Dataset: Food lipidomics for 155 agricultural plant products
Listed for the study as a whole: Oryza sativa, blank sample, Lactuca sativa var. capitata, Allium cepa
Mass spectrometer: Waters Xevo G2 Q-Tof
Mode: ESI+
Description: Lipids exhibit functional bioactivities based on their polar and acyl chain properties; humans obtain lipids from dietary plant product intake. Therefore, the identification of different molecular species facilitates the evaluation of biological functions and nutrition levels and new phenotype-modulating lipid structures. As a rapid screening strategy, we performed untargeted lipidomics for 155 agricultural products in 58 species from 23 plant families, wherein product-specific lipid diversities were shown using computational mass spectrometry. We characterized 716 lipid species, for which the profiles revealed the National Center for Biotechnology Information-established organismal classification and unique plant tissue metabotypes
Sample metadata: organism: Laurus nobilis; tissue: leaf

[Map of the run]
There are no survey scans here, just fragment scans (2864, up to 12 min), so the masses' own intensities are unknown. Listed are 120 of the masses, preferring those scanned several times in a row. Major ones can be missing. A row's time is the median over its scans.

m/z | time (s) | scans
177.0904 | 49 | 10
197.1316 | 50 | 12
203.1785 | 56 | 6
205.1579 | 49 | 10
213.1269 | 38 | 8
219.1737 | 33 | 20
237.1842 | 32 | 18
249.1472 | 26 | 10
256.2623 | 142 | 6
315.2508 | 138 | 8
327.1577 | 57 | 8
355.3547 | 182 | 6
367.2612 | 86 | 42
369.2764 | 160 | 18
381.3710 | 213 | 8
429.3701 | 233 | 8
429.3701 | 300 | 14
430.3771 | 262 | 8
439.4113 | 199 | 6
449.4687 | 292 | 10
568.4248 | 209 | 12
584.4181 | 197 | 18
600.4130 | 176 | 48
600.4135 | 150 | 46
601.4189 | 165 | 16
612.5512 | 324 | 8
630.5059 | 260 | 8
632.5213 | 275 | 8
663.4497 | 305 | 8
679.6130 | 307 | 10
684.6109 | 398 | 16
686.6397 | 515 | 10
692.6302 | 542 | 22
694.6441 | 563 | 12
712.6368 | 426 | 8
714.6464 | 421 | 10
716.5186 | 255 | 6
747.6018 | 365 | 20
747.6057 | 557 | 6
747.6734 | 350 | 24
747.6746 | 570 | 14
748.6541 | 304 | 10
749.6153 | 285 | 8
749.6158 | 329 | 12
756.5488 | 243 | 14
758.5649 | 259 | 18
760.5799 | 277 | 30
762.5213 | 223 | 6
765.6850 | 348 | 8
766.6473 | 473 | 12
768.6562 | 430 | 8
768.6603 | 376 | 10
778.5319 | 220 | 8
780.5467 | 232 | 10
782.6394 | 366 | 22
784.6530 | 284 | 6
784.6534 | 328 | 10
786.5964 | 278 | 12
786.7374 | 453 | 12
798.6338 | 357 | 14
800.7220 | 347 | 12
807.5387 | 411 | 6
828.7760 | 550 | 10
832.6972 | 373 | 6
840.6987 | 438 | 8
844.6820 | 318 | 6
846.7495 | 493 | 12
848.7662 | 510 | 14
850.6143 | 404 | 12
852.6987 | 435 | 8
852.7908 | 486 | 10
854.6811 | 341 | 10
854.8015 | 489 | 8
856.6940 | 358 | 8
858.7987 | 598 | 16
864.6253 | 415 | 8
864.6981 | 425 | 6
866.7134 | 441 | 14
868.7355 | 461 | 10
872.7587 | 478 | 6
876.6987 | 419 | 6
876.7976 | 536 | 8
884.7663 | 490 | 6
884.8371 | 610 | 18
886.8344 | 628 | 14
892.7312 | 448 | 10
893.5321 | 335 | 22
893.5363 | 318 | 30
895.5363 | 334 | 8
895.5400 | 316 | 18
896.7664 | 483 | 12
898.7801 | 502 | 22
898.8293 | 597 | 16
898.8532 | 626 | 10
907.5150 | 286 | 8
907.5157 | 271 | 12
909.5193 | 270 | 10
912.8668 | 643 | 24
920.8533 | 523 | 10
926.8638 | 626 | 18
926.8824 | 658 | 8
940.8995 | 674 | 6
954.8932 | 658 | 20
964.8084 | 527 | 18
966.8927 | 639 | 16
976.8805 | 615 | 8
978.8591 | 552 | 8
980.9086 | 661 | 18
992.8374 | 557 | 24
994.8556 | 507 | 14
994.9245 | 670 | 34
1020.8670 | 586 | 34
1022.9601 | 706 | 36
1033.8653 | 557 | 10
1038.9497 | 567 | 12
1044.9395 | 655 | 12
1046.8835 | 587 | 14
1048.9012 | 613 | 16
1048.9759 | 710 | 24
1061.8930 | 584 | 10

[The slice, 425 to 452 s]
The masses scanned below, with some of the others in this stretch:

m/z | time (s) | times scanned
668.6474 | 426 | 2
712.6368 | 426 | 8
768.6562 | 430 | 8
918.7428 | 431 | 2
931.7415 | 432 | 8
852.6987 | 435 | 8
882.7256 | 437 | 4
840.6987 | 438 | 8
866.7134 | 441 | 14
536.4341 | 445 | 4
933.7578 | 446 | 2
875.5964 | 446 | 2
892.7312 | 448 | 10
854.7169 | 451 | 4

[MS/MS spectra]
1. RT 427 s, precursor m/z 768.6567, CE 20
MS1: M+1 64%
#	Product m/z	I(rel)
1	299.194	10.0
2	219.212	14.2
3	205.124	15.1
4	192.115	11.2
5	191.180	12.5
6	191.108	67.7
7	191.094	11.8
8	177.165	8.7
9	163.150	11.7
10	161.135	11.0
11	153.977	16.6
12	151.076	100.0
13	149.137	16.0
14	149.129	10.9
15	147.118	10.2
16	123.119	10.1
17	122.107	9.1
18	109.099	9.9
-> Ion C53H86NO2+, likely [M+NH4]+ of C53H82O2; structure open. Confidence 0.86. Likely class: Prenol lipids. A better scan would help confirm this.
Peak formulas, by exact mass: m/z 151.076 C9H11O2+; m/z 177.165 C13H21+; m/z 191.094 C11H13NO2+•; m/z 191.108 C12H15O2+; m/z 191.180 C14H23+; m/z 192.115 C12H16O2+•; m/z 219.212 C16H27+
Possible structures for C53H82O2 [M+NH4]+ (probability): plastochromanol 8, CC(C)=CCCC(C)=CCCC(C)=CCCC(C)=CCCC(C)=CCCC(C)=CCCC(C)=CCCC(C)=CCCC1(C)CCc2cc(O)c(C)c(C)c2O1: 23%; plastoquinol-9, CC(C)=CCCC(C)=CCCC(C)=CCCC(C)=CCCC(C)=CCCC(C)=CCCC(C)=CCCC(C)=CCCC(C)=CCc1cc(O)c(C)c(C)c1O: 10%; none of these: 67%

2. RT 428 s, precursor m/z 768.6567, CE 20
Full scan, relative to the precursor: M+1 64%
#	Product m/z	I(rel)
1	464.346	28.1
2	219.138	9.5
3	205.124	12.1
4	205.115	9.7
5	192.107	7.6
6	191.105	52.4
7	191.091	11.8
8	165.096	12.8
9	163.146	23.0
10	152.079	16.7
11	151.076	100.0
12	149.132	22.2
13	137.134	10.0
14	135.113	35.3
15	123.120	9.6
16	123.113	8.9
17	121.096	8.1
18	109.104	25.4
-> Tentative composition C53H86NO2+. A better scan would help confirm this. Much of the strong signal is not assigned to this ion.

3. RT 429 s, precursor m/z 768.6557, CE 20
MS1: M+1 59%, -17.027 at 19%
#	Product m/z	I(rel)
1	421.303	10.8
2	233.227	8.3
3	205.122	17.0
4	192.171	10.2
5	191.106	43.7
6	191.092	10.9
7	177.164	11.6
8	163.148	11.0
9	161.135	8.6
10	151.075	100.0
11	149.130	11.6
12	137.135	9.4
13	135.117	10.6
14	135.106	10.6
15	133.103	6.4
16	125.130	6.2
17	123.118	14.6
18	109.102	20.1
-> Ion C53H86NO2+, likely [M+NH4]+ of C53H82O2; structure open. Confidence 0.88. Likely class: Prenol lipids.
Peak formulas, by exact mass: m/z 109.102 C8H13+; m/z 151.075 C9H11O2+; m/z 163.148 C12H19+; m/z 177.164 C13H21+; m/z 191.106 C12H15O2+; m/z 205.122 C13H17O2+; m/z 233.227 C17H29+
Possible structures for C53H82O2 [M+NH4]+ (probability): plastochromanol 8, CC(C)=CCCC(C)=CCCC(C)=CCCC(C)=CCCC(C)=CCCC(C)=CCCC(C)=CCCC(C)=CCCC1(C)CCc2cc(O)c(C)c(C)c2O1: 17%; plastoquinol-9, CC(C)=CCCC(C)=CCCC(C)=CCCC(C)=CCCC(C)=CCCC(C)=CCCC(C)=CCCC(C)=CCCC(C)=CCc1cc(O)c(C)c(C)c1O: 12%; none of these: 71%

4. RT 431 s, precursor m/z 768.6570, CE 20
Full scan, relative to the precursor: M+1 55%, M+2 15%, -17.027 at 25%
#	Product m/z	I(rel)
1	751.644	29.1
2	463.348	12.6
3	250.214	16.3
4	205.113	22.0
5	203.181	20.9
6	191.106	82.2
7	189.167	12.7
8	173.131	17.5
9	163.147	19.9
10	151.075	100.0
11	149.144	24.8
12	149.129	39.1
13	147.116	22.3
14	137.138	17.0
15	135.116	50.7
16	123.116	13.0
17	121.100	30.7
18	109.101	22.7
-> Ion C53H86NO2+, likely [M+NH4]+ of C53H82O2; structure open. Confidence 0.86. Likely class: Prenol lipids. A better scan would help confirm this.
Peak formulas, by exact mass: m/z 109.101 C8H13+; m/z 147.116 C11H15+; m/z 151.075 C9H11O2+; m/z 163.147 C12H19+; m/z 191.106 C12H15O2+; m/z 463.348 C31H45NO2+•; m/z 751.644 C53H83O2+
Possible structures for C53H82O2 [M+NH4]+ (probability): plastochromanol 8, CC(C)=CCCC(C)=CCCC(C)=CCCC(C)=CCCC(C)=CCCC(C)=CCCC(C)=CCCC(C)=CCCC1(C)CCc2cc(O)c(C)c(C)c2O1: 23%; plastoquinol-9, CC(C)=CCCC(C)=CCCC(C)=CCCC(C)=CCCC(C)=CCCC(C)=CCCC(C)=CCCC(C)=CCCC(C)=CCc1cc(O)c(C)c(C)c1O: 10%; none of these: 67%

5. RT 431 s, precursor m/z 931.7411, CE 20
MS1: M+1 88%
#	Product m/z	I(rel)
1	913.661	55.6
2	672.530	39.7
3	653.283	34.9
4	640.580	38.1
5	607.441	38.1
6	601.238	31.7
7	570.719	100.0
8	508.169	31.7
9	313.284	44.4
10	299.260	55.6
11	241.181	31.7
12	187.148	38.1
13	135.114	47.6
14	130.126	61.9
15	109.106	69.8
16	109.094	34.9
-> Tentative composition C52H104N2O9P+.

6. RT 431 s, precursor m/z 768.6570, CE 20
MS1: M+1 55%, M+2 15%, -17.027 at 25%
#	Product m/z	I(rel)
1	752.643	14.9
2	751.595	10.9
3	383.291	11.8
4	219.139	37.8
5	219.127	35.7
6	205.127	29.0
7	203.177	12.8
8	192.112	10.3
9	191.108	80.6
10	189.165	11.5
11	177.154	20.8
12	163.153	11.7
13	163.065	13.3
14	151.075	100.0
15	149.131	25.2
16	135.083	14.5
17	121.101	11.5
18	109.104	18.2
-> The ion is C53H86NO2+. Confidence 0.91. Likely class: Prenol lipids. A better scan would help confirm this.
Peak formulas, by exact mass: m/z 151.075 C9H11O2+; m/z 189.165 C14H21+; m/z 191.108 C12H15O2+; m/z 219.127 C13H17NO2+•; m/z 219.139 C14H19O2+; m/z 752.643 C53H84O2+•

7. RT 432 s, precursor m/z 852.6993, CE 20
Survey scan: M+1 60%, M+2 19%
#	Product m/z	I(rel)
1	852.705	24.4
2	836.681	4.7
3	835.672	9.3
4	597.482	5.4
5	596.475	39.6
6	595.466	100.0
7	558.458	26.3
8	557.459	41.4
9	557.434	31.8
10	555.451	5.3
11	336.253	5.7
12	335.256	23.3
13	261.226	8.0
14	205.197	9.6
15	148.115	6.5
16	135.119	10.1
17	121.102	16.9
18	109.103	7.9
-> Level 3: TG 51:7 | C54H90O6 | [M+NH4]+.
Peak formulas, by exact mass: m/z 335.256 C21H35O3+; m/z 336.253 C20H34NO3+; m/z 557.459 C36H61O4+; m/z 836.681 C53H90NO6+; m/z 852.705 precursor

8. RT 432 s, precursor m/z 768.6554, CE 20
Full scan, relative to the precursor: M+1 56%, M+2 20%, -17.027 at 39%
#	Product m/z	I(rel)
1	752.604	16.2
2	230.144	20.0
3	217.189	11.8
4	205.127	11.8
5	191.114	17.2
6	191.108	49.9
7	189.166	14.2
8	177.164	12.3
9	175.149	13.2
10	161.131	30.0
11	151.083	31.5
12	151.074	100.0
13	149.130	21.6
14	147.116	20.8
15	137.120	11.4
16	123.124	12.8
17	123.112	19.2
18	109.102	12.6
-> Tentative composition C53H86NO2+. A better scan would help confirm this. Much of the strong signal is not assigned to this ion.

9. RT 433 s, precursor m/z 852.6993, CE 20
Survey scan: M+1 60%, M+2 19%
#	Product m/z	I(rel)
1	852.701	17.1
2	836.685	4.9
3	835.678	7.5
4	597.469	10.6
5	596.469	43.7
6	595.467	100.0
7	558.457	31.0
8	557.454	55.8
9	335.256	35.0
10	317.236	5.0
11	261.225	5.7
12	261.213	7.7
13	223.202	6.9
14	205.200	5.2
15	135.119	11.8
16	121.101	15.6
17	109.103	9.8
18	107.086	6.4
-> Tentative composition C54H94NO6+. A better scan would help confirm this.

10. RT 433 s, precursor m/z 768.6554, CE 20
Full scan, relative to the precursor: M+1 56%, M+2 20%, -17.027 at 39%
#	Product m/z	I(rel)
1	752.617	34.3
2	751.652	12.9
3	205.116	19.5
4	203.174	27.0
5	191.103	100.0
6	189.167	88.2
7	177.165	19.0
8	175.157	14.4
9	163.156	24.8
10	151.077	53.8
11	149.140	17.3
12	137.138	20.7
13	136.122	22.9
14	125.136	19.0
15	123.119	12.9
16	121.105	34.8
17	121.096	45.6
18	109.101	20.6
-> Tentative composition C53H86NO2+. A better scan would help confirm this. Much of the strong signal is not assigned to this ion.

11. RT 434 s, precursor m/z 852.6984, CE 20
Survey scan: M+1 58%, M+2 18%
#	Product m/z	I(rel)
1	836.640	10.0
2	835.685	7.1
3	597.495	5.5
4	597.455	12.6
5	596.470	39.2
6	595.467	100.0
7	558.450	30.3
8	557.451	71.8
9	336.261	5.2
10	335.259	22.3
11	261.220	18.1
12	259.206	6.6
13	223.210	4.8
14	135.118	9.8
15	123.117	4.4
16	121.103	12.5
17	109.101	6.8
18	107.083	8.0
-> Tentative composition C54H94NO6+. A better scan would help confirm this.

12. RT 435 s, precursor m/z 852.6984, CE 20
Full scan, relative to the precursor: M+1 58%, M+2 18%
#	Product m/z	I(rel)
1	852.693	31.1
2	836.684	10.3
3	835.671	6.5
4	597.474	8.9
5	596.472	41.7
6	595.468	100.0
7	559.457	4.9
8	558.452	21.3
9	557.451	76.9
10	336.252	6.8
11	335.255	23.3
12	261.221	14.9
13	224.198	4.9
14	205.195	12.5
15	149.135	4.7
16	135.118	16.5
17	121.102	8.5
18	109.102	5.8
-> The ion is C54H94NO6+.

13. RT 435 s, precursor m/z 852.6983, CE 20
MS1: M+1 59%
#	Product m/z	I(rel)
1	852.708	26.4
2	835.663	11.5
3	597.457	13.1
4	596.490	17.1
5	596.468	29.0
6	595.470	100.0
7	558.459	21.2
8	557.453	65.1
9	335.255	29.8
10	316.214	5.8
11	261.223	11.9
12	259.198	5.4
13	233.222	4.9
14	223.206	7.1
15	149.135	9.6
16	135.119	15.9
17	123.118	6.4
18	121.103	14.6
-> The ion is C54H94NO6+. Confidence 0.94. Likely class: Glycerolipids.
Peak formulas, by exact mass: m/z 223.206 C15H27O+; m/z 261.223 C18H29O+; m/z 316.214 C16H30NO5+; m/z 557.453 C36H61O4+; m/z 595.470 C39H63O4+; m/z 596.468 C38H62NO4+; m/z 596.490 C35H66NO6+; m/z 852.708 precursor

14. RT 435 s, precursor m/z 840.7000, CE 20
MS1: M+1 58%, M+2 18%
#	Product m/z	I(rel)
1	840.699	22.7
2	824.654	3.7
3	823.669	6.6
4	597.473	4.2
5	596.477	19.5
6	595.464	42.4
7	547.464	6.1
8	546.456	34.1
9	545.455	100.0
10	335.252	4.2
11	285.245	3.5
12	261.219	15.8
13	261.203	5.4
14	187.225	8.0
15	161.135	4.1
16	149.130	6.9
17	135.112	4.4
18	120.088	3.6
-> The ion is C53H94NO6+. Confidence 0.99. Likely class: Glycerolipids.
Peak formulas, by exact mass: m/z 545.455 C35H61O4+; m/z 546.456 C34H60NO4+; m/z 595.464 C38H61NO4+•; m/z 596.477 C39H64O4+•; m/z 840.699 precursor

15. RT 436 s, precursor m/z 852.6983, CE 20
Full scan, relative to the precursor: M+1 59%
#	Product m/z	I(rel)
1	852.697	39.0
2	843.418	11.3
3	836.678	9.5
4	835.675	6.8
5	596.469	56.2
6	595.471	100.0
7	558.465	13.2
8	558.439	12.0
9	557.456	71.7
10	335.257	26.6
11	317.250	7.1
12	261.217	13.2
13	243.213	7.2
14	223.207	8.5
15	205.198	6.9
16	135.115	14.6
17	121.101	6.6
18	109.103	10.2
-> The ion is C54H94NO6+. Confidence 0.94. Likely class: Glycerolipids.
Peak formulas, by exact mass: m/z 223.207 C15H27O+; m/z 335.257 C21H35O3+; m/z 557.456 C36H61O4+; m/z 558.465 C36H62O4+•; m/z 595.471 C39H63O4+; m/z 596.469 C38H62NO4+; m/z 836.678 C53H90NO6+

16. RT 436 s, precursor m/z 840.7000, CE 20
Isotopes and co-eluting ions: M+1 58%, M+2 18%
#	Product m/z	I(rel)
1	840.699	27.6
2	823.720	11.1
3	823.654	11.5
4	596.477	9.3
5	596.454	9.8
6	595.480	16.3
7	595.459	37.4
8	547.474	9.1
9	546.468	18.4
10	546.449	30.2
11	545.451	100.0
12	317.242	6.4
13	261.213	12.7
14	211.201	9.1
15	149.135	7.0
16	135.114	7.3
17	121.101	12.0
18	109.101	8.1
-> The ion is C53H94NO6+. A better scan would help confirm this.

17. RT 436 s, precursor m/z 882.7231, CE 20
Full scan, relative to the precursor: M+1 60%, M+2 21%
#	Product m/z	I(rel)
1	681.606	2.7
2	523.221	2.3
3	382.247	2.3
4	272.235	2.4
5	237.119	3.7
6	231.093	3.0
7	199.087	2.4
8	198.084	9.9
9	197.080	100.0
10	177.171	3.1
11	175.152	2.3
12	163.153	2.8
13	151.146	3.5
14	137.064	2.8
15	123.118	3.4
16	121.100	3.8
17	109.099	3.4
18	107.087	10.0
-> Tentatively Ubiquinol, COc1c(O)c(C)c(CC=C(C)CCC=C(C)CCC=C(C)CCC=C(C)CCC=C(C)CCC=C(C)CCC=C(C)CCC=C(C)CCC=C(C)CCC=C(C)C)c(O)c1OC (C59H92O4, [M+NH4]+). Confidence 0.69.
Peak formulas, by exact mass: m/z 197.080 C10H13O4+
Possible structures for C59H92O4 [M+NH4]+ (probability): Ubiquinol, COc1c(O)c(C)c(CC=C(C)CCC=C(C)CCC=C(C)CCC=C(C)CCC=C(C)CCC=C(C)CCC=C(C)CCC=C(C)CCC=C(C)CCC=C(C)C)c(O)c1OC: 69%; none of these: 31%

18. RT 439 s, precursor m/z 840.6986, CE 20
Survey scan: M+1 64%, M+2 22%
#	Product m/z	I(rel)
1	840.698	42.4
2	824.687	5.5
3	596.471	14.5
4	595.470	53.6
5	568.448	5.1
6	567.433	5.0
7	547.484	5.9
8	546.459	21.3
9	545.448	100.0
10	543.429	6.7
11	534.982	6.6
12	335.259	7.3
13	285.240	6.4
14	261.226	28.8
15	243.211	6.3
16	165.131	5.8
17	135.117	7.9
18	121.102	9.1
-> The ion is C53H94NO6+. Confidence 0.99. Likely class: Glycerolipids.
Peak formulas, by exact mass: m/z 243.211 C18H27+; m/z 335.259 C21H35O3+; m/z 545.448 C34H59NO4+•; m/z 547.484 C39H63O+; m/z 595.470 C39H63O4+; m/z 840.698 precursor

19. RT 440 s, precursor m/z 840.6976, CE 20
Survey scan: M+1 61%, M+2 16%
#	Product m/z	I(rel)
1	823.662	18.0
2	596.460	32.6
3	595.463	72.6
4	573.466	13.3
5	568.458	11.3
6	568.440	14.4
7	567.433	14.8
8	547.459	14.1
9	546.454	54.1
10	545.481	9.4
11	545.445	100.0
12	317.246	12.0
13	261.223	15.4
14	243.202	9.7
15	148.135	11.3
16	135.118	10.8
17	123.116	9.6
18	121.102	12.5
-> The ion is C53H94NO6+. Confidence 0.99. Likely class: Glycerolipids.
Peak formulas, by exact mass: m/z 261.223 C18H29O+; m/z 317.246 C21H33O2+; m/z 545.445 C34H59NO4+•; m/z 546.454 C34H60NO4+; m/z 568.440 C36H58NO4+; m/z 568.458 C33H62NO6+; m/z 595.463 C38H61NO4+•

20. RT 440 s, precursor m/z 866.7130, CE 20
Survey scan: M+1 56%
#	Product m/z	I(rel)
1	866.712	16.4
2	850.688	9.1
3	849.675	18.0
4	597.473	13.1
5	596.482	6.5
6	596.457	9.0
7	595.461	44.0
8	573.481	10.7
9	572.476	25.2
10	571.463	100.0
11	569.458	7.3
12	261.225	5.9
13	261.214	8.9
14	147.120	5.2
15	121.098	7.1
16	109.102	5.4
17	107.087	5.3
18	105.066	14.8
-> The ion is C55H96NO6+. Confidence 0.90. Likely class: Glycerolipids.
Peak formulas, by exact mass: m/z 107.087 C8H11+; m/z 109.102 C8H13+; m/z 569.458 C37H61O4+; m/z 571.463 C36H61NO4+•; m/z 572.476 C37H64O4+•; m/z 595.461 C38H61NO4+•; m/z 597.473 C38H63NO4+•; m/z 850.688 C54H92NO6+

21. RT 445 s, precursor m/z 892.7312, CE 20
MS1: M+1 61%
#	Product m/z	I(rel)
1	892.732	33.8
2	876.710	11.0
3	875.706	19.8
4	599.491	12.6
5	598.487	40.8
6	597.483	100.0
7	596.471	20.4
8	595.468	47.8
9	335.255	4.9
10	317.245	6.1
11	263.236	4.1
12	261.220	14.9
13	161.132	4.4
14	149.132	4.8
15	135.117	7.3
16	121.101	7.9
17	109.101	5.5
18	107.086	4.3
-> The ion is C57H98NO6+. Confidence 0.99. Likely class: Glycerolipids.
Peak formulas, by exact mass: m/z 107.086 C8H11+; m/z 109.101 C8H13+; m/z 161.132 C12H17+; m/z 261.220 C18H29O+; m/z 263.236 C18H31O+; m/z 317.245 C21H33O2+; m/z 595.468 C39H63O4+; m/z 597.483 C39H65O4+; m/z 876.710 C56H94NO6+; m/z 892.732 precursor

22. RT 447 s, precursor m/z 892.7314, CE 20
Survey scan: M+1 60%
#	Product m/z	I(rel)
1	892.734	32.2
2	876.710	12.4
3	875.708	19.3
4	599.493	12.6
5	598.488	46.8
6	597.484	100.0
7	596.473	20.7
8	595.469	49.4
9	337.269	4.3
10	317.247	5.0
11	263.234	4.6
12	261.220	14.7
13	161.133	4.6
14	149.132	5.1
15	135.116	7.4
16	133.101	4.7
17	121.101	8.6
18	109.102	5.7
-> Level 3: TG 54:8 | C57H94O6 | [M+NH4]+.
Peak formulas, by exact mass: m/z 109.102 C8H13+; m/z 161.133 C12H17+; m/z 261.220 C18H29O+; m/z 317.247 C21H33O2+; m/z 595.469 C39H63O4+; m/z 597.484 C39H65O4+; m/z 875.708 C57H95O6+; m/z 876.710 C56H94NO6+; m/z 892.734 precursor

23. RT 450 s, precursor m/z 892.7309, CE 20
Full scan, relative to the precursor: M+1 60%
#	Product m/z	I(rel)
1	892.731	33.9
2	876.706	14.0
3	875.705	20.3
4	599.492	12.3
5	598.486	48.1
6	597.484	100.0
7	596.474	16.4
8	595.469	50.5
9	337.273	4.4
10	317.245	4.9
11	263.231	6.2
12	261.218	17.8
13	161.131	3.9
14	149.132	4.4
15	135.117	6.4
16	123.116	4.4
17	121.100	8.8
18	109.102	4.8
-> The ion is C57H98NO6+. Confidence 0.99. Likely class: Glycerolipids.
Peak formulas, by exact mass: m/z 109.102 C8H13+; m/z 337.273 C21H37O3+; m/z 595.469 C39H63O4+; m/z 597.484 C39H65O4+; m/z 876.706 C56H94NO6+; m/z 892.731 precursor

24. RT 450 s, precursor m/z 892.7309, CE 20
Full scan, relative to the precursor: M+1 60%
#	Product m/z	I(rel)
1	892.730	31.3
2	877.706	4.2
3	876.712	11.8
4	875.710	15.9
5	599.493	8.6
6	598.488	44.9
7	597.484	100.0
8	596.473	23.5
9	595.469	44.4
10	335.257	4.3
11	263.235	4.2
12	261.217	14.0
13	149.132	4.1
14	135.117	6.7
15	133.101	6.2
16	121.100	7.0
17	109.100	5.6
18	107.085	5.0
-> Level 3: TG 54:8 | C57H94O6 | [M+NH4]+.
Peak formulas, by exact mass: m/z 107.085 C8H11+; m/z 109.100 C8H13+; m/z 263.235 C18H31O+; m/z 335.257 C21H35O3+; m/z 595.469 C39H63O4+; m/z 597.484 C39H65O4+; m/z 875.710 C57H95O6+; m/z 876.712 C56H94NO6+; m/z 892.730 precursor

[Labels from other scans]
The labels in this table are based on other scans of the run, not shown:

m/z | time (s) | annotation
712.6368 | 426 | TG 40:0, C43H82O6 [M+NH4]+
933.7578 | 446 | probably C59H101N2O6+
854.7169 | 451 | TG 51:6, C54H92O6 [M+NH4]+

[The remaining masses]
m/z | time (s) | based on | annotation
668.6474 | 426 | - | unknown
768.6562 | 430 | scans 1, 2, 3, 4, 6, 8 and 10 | probably C53H82O2 [M+NH4]+
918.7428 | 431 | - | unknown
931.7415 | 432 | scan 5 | tentatively C52H104N2O9P+
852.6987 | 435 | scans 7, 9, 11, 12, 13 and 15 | TG 51:7, C54H90O6 [M+NH4]+
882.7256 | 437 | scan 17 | tentatively Ubiquinol, C59H92O4 [M+NH4]+
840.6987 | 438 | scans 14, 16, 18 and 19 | C53H94NO6+
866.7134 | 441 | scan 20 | C55H96NO6+
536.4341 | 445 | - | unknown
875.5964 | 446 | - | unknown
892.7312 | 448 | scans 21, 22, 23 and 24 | TG 54:8, C57H94O6 [M+NH4]+